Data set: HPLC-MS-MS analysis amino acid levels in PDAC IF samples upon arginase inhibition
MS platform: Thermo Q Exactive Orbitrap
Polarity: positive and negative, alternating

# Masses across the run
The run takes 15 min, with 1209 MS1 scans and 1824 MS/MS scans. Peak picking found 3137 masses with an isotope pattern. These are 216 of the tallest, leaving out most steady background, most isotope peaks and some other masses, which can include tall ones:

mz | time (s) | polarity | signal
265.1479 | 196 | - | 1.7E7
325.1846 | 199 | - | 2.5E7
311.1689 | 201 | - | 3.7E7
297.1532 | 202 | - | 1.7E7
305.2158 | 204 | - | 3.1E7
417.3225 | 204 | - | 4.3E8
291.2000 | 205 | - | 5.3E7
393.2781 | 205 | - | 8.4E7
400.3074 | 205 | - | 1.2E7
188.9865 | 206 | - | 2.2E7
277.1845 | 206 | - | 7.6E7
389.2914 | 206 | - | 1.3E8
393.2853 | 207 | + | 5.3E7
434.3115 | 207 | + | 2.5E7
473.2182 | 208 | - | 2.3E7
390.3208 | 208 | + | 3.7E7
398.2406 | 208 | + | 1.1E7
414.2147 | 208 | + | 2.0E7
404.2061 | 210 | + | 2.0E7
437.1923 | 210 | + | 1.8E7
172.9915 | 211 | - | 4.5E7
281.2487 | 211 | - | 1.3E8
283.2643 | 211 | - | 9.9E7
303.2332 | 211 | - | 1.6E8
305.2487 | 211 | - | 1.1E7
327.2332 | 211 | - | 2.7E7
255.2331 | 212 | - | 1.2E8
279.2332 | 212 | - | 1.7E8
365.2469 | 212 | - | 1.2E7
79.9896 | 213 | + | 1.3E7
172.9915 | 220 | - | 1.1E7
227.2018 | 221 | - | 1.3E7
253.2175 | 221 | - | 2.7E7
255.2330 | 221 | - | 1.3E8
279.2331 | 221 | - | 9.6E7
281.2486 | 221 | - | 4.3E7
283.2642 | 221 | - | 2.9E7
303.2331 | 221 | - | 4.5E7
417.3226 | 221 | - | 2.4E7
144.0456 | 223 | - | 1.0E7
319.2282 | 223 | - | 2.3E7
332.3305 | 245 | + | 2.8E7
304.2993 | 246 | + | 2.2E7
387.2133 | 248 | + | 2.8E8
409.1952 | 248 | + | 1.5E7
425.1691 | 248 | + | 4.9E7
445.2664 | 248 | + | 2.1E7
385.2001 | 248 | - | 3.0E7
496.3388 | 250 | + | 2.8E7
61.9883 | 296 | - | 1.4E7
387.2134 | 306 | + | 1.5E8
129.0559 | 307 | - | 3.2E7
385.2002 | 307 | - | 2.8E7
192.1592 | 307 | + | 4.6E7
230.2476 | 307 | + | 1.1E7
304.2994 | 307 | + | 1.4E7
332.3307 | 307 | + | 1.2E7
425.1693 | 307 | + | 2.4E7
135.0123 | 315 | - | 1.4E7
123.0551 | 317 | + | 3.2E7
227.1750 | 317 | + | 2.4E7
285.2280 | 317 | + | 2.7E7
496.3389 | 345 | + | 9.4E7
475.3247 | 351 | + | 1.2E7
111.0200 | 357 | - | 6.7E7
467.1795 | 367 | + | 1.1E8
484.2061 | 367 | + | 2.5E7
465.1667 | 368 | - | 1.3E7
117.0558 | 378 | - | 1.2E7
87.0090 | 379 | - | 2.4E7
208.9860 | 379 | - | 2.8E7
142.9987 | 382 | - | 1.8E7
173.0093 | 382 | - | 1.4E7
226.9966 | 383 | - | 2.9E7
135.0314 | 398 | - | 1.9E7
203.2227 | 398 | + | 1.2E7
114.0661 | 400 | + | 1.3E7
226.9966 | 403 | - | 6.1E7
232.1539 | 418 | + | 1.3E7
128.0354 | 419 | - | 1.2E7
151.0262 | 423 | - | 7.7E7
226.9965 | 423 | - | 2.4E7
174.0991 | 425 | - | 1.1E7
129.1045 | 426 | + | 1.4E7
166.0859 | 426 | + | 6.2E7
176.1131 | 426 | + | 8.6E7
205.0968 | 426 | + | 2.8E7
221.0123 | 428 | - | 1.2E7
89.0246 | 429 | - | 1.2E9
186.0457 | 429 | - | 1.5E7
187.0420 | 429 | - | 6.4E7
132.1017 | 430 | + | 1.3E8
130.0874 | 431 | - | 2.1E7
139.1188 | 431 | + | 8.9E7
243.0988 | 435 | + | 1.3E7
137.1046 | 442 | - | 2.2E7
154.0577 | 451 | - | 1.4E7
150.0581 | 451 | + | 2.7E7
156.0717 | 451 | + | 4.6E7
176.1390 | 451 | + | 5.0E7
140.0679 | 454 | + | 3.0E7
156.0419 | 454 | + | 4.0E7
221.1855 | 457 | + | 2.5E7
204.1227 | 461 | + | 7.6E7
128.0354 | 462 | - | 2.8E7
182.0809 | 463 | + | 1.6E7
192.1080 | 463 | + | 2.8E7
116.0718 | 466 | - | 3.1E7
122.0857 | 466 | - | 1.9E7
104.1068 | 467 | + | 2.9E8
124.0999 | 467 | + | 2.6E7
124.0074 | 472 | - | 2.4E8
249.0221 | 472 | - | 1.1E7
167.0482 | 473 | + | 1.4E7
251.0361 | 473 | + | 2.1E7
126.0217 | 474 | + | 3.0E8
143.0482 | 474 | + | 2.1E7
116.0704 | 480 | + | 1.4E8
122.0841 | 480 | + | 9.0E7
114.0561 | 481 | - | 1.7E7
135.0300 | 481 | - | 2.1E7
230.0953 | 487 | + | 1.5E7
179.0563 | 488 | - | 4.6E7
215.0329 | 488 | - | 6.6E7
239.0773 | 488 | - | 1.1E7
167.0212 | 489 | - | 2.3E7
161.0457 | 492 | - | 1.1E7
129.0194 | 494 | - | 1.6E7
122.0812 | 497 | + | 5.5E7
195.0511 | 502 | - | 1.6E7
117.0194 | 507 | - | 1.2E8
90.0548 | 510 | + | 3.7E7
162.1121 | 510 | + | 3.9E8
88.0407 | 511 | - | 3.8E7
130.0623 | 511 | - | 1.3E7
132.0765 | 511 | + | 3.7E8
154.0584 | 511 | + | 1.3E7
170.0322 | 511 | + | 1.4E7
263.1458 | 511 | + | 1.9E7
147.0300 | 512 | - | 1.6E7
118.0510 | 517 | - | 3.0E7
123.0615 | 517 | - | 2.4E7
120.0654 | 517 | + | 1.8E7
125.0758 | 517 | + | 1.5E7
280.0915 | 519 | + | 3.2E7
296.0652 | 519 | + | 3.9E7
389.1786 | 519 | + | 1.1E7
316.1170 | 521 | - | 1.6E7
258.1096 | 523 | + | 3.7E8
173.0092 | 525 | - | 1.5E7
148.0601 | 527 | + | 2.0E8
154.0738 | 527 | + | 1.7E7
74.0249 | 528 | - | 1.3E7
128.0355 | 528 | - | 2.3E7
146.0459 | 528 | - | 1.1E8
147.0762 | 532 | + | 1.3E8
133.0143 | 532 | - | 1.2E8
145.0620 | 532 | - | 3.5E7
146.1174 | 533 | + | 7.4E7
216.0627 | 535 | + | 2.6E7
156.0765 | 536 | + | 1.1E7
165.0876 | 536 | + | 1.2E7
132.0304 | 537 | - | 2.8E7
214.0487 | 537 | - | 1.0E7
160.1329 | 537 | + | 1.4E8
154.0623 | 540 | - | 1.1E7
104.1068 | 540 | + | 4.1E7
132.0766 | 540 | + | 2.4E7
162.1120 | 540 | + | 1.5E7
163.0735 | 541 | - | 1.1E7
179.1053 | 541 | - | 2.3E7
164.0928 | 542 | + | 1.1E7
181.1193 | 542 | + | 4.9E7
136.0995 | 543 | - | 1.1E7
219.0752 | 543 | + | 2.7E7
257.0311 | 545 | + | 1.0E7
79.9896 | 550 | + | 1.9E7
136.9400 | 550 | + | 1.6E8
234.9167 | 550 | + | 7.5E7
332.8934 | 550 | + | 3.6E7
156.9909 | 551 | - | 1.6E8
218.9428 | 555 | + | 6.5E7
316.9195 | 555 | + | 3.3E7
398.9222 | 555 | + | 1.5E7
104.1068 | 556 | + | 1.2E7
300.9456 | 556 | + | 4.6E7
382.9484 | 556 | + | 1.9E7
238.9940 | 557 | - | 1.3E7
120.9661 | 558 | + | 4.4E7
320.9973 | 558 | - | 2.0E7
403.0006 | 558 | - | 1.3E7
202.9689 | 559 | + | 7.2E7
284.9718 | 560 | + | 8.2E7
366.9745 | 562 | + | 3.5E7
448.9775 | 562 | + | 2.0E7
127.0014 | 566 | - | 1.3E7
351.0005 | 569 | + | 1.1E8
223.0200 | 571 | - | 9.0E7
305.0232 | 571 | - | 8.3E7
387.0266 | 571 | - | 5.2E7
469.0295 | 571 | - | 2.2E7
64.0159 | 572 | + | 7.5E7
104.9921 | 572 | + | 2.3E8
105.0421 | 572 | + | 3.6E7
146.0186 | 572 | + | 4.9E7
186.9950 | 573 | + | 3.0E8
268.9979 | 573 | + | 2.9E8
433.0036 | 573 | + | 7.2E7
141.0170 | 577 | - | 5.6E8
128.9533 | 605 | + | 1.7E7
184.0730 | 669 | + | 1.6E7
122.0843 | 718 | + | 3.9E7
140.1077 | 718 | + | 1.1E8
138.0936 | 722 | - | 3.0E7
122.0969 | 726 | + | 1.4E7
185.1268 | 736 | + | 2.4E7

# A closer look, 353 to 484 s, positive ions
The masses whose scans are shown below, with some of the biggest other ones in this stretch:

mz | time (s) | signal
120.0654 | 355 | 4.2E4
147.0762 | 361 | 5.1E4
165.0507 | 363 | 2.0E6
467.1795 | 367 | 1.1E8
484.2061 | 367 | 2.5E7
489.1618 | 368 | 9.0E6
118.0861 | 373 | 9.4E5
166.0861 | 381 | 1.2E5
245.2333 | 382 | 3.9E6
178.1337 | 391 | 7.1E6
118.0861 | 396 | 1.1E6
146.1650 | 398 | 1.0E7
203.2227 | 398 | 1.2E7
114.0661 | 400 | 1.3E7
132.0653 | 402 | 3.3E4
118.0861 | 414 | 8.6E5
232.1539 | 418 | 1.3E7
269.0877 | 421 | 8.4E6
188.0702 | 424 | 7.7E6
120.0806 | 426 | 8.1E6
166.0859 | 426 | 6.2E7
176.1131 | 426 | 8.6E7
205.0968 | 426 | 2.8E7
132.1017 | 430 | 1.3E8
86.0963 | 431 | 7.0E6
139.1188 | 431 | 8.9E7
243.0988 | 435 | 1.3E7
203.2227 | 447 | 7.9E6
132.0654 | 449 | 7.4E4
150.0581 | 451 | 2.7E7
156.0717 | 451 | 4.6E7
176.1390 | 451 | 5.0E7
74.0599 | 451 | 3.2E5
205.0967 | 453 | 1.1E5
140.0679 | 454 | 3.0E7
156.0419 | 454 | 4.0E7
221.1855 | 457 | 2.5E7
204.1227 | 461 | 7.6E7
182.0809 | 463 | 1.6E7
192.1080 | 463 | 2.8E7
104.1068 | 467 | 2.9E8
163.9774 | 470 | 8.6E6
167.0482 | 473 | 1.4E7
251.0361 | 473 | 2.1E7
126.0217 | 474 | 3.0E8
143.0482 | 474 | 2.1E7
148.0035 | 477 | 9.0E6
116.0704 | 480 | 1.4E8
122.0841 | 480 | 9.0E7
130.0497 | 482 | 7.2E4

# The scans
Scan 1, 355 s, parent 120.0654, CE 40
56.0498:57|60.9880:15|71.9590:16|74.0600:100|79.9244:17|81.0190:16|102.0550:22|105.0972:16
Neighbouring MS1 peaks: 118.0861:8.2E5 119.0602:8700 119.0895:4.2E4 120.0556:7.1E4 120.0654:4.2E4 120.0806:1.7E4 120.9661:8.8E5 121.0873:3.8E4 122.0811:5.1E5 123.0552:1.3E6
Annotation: Candidate ion formulas, none certain: C4H10NO3+, score 0.91. Top candidate: [M+H]+ of C4H9NO3. Assuming C4H10NO3+: fragment formulas: 102.0550 C4H8NO2+, 74.0600 C3H8NO+, 56.0498 C3H6N+. Precursor loses CH2O2 to 74.0600, CH2O2 + H2O to 56.0498. The spectrum may be mixed.

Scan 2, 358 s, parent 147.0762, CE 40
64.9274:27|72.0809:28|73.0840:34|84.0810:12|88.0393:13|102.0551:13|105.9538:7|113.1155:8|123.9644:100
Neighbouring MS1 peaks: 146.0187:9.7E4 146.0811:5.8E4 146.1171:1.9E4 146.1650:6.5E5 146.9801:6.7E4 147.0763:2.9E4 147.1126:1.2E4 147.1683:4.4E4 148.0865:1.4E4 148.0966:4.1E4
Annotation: Ion C5H11N2O3+, likely [M+H]+ of C5H10N2O3; structure open. Much of the strong signal is not assigned to this ion. The spectrum may be mixed.

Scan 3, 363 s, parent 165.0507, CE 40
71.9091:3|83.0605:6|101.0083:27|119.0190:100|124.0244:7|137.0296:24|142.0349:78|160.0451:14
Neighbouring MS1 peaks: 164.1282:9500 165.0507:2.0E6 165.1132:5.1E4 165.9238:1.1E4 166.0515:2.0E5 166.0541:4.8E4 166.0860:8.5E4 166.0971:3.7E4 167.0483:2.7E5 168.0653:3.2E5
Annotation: Reads as magnesium adduct ion (MgC6H9N2O2+).

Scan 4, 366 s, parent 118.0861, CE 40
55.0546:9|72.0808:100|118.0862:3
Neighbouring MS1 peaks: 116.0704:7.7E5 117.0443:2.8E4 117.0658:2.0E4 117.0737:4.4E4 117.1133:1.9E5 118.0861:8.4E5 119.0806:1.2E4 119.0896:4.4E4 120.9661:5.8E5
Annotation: The ion is C5H12NO2+. Class: Carboxylic acids and derivatives.
Peaks:
  55.0546: C4H7+ (CH5NO2 lost)
  72.0808: C4H10N+ (CH2O2 lost)
  118.0862: precursor

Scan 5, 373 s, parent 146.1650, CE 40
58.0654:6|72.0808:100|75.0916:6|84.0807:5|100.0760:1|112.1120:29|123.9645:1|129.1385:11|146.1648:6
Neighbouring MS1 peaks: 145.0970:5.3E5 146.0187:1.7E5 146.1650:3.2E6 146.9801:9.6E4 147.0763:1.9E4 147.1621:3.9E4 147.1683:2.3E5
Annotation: [M+H]+ of spermidine (C7H19N3); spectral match. NCCCCNCCCN. Belongs to Organic nitrogen compounds > Organonitrogen compounds.
Peaks:
  58.0654: C3H8N+ (C4H12N2 lost)
  72.0808: C4H10N+ (piece *CCCCN)
  75.0916: C3H11N2+ (C4H9N lost)
  129.1385: C7H17N2+ (NH3 lost)
  146.1648: precursor

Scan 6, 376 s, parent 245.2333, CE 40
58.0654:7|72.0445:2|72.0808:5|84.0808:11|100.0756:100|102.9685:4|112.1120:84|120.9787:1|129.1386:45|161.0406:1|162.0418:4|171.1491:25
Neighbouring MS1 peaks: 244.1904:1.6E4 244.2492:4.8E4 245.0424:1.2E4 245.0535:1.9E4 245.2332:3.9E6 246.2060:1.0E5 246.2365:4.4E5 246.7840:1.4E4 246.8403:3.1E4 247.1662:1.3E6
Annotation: C12H28N4O, seen as [M+H]+. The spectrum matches N1-acetylspermine, CC(=O)NCCCNCCCCNCCCN (MSI level 2). (Organic acids and derivatives / Carboxylic acids and derivatives).
Peaks:
  58.0654: C3H8N+ (C9H21N3O lost)
  72.0445: C3H6NO+ (C9H23N3 lost)
  84.0808: C5H10N+ (C7H19N3O lost)
  100.0756: C5H10NO+ (piece *CCCNC(C)=O)
  112.1120: C7H14N+ (C5H15N3O lost)
  129.1386: C7H17N2+ (piece *CCCCNCCCN)
  171.1491: C9H19N2O+ (piece *CCCCNCCCNC(C)=O)

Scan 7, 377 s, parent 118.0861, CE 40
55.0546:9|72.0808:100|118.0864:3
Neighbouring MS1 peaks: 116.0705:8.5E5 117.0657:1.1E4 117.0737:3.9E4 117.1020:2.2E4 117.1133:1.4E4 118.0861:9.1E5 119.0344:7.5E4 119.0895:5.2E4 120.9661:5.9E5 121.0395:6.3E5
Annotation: The ion is C5H12NO2+. Class: Carboxylic acids and derivatives.
Peaks:
  55.0546: C4H7+ (CH5NO2 lost)
  72.0808: C4H10N+ (CH2O2 lost)
  118.0864: precursor

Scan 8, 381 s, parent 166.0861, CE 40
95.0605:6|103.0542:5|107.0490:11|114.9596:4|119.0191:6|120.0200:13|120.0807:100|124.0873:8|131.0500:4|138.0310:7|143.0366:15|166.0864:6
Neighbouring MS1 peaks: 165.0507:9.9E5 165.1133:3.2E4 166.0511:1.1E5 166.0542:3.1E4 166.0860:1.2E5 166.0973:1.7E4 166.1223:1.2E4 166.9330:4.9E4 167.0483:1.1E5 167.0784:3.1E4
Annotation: The ion is C9H12NO2+.
Peaks:
  103.0542: C8H7+ (CH5NO2 lost)
  107.0490: C7H7O+ (C2H5NO lost)
  120.0200: C7H4O2+•
  120.0807: C8H10N+ (CH2O2 lost)
  131.0500: C9H7O+ (H2O + NH3 lost)
  166.0864: precursor

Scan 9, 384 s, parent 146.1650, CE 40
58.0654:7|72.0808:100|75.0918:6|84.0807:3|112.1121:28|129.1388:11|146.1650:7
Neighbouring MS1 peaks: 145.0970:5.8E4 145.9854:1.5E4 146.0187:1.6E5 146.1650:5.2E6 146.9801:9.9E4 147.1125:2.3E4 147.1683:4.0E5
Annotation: Putatively spermidine (C7H19N3, [M+H]+): N(CCCN)CCCCN. Belongs to Organic nitrogen compounds / Organonitrogen compounds.
Peaks:
  58.0654: C3H8N+ (C4H12N2 lost)
  72.0808: C4H10N+ (piece *CCCCN)
  75.0918: C3H11N2+ (C4H9N lost)
  129.1388: C7H17N2+ (NH3 lost)
  146.1650: precursor

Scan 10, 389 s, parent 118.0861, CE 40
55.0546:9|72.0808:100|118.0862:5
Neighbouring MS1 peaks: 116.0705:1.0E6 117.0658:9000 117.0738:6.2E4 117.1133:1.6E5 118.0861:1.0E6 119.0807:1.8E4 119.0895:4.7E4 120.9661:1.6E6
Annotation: The ion is C5H12NO2+. Class: Carboxylic acids and derivatives.
Peaks:
  55.0546: C4H7+ (CH5NO2 lost)
  72.0808: C4H10N+ (CH2O2 lost)
  118.0862: precursor

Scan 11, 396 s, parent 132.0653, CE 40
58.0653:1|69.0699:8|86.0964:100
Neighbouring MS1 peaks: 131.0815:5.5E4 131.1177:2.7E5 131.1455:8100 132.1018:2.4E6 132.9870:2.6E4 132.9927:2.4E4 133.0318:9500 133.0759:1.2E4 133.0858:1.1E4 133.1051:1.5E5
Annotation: The ion is C5H10NO3+. A better scan would help confirm this. Much of the strong signal is not assigned to this ion. The spectrum may be mixed.

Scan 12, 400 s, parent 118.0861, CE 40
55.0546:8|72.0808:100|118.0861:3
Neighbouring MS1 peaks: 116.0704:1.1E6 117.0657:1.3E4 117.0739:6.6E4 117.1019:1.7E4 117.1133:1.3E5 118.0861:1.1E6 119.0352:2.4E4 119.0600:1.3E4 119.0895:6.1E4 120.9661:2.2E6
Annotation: The ion is C5H12NO2+. Class: Carboxylic acids and derivatives.
Peaks:
  55.0546: C4H7+ (CH5NO2 lost)
  72.0808: C4H10N+ (CH2O2 lost)
  118.0861: precursor

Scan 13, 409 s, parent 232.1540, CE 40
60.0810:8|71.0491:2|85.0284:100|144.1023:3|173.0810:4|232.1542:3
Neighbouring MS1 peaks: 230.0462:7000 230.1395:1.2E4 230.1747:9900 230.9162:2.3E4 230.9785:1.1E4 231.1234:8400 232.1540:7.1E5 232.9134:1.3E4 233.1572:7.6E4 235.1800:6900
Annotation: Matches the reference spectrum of CAR 4:0: C11H22NO4, ion [M]+. (acylcarnitine).
Peaks:
  60.0810: C3H10N+ (C8H12O4 lost)
  71.0491: C4H7O+ (C7H15NO3 lost)
  85.0284: C4H5O2+ (C7H17NO2 lost)
  144.1023: C7H14NO2+ (C4H8O2 lost)
  173.0810: C8H13O4+ (C3H9N lost)
  232.1542: precursor

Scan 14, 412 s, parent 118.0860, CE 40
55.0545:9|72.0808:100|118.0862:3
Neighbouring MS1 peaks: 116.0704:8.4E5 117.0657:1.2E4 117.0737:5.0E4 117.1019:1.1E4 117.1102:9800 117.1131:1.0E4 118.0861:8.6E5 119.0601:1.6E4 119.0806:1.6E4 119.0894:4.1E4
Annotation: The ion is C5H12NO2+. Class: Carboxylic acids and derivatives.
Peaks:
  55.0545: C4H7+ (CH5NO2 lost)
  72.0808: C4H10N+ (CH2O2 lost)
  118.0862: precursor

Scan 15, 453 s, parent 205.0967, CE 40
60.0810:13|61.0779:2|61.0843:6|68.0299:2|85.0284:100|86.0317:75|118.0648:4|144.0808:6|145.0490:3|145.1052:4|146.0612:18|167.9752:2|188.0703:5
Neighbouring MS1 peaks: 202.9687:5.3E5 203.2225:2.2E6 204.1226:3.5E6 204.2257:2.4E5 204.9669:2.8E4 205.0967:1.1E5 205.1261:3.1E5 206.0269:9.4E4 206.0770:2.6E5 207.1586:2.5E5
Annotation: The ion is C11H13N2O2+. A better scan would help confirm this. The spectrum may be mixed.

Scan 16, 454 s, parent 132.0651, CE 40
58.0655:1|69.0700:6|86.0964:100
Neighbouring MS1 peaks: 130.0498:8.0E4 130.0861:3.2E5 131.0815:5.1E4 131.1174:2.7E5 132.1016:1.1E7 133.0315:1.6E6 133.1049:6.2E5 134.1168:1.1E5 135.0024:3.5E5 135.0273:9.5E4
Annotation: Ion formula probably C5H10NO3+. Much of the strong signal is not assigned to this ion.

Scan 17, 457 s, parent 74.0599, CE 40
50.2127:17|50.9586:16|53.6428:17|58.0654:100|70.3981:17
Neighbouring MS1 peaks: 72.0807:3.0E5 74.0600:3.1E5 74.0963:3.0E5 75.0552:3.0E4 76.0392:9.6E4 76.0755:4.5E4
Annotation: The ion is C3H8NO+. May be an in-source fragment.

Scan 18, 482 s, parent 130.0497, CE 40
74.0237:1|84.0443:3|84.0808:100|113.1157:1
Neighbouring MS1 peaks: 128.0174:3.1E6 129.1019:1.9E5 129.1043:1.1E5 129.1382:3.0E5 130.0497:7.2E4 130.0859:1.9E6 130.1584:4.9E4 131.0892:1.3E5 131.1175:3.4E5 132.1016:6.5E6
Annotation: Ion formula probably C5H8NO3+. Much of the strong signal is not assigned to this ion. The spectrum may be mixed.

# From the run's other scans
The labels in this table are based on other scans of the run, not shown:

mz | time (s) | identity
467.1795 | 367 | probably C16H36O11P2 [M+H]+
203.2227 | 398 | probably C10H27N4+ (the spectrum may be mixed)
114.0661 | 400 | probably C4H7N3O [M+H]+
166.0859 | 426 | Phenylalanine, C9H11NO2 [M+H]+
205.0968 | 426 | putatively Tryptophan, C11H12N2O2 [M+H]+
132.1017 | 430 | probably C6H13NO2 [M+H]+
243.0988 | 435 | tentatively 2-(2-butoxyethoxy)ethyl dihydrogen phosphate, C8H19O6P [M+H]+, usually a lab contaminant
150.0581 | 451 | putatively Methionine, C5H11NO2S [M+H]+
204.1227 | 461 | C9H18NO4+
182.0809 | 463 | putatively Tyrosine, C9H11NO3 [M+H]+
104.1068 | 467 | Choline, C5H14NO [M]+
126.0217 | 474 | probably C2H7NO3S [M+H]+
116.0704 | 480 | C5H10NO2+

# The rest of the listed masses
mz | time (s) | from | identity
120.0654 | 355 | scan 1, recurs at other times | unlabelled (perhaps background, or a peak's tail)
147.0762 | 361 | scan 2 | probably C5H10N2O3 [M+H]+ (the spectrum may be mixed)
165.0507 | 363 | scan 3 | probably a magnesium adduct ion
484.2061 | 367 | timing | probably [M+NH4]+ of the molecule that gives 467.1795 (C16H36O11P2)
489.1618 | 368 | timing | probably [M+Na]+ of the molecule that gives 467.1795 (C16H36O11P2)
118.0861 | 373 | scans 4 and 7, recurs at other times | C5H12NO2+ (perhaps background, or a peak's tail)
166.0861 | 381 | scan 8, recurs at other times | C9H12NO2+ (perhaps background, or a peak's tail)
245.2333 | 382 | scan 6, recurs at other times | putatively N1-acetylspermine, C12H28N4O [M+H]+ (perhaps background, or a peak's tail)
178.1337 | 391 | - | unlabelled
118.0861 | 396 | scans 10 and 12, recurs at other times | C5H12NO2+ (perhaps background, or a peak's tail)
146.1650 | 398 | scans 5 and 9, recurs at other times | putatively spermidine, C7H19N3 [M+H]+ (perhaps background, or a peak's tail)
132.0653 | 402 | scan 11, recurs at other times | probably C5H10NO3+ (the spectrum may be mixed) (perhaps background, or a peak's tail)
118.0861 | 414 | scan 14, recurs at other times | C5H12NO2+ (perhaps background, or a peak's tail)
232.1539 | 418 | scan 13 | putatively CAR 4:0, C11H22NO4 [M]+
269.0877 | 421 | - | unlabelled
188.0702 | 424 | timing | probably [M+H-NH3]+ of the molecule that gives 205.0968 (putatively Tryptophan)
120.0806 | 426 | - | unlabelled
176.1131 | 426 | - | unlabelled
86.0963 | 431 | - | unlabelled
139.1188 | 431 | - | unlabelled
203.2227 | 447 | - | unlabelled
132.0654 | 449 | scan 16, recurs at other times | tentatively C5H10NO3+ (the spectrum may be mixed) (perhaps background, or a peak's tail)
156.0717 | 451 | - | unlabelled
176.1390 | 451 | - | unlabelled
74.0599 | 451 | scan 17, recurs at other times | probably C3H8NO+ (perhaps background, or a peak's tail)
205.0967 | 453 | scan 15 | probably C11H13N2O2+ (the spectrum may be mixed)
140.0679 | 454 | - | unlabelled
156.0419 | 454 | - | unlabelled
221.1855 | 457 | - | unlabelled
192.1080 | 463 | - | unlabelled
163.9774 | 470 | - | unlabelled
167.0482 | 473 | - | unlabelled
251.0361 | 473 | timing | probably [2M+H]+ of the molecule that gives 126.0217 (C2H7NO3S)
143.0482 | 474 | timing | probably [M+NH4]+ of the molecule that gives 126.0217 (C2H7NO3S)
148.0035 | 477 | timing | probably [M+Na]+ of the molecule that gives 126.0217 (C2H7NO3S)
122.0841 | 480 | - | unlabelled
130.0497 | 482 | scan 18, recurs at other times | tentatively C5H8NO3+ (the spectrum may be mixed) (perhaps background, or a peak's tail)

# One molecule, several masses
- At 367 s, 3 masses probably come from one molecule, C16H36O11P2: 467.1795 [M+H]+, 489.1618 [M+Na]+ and 484.2061 [M+NH4]+.
- At 426 s, 2 masses probably come from one molecule, putatively Tryptophan (C11H12N2O2): 205.0968 [M+H]+ and 188.0702 [M+H-NH3]+.
- At 474 s, 4 masses probably come from one molecule, C2H7NO3S: 126.0217 [M+H]+, 148.0035 [M+Na]+, 143.0482 [M+NH4]+ and 251.0361 [2M+H]+.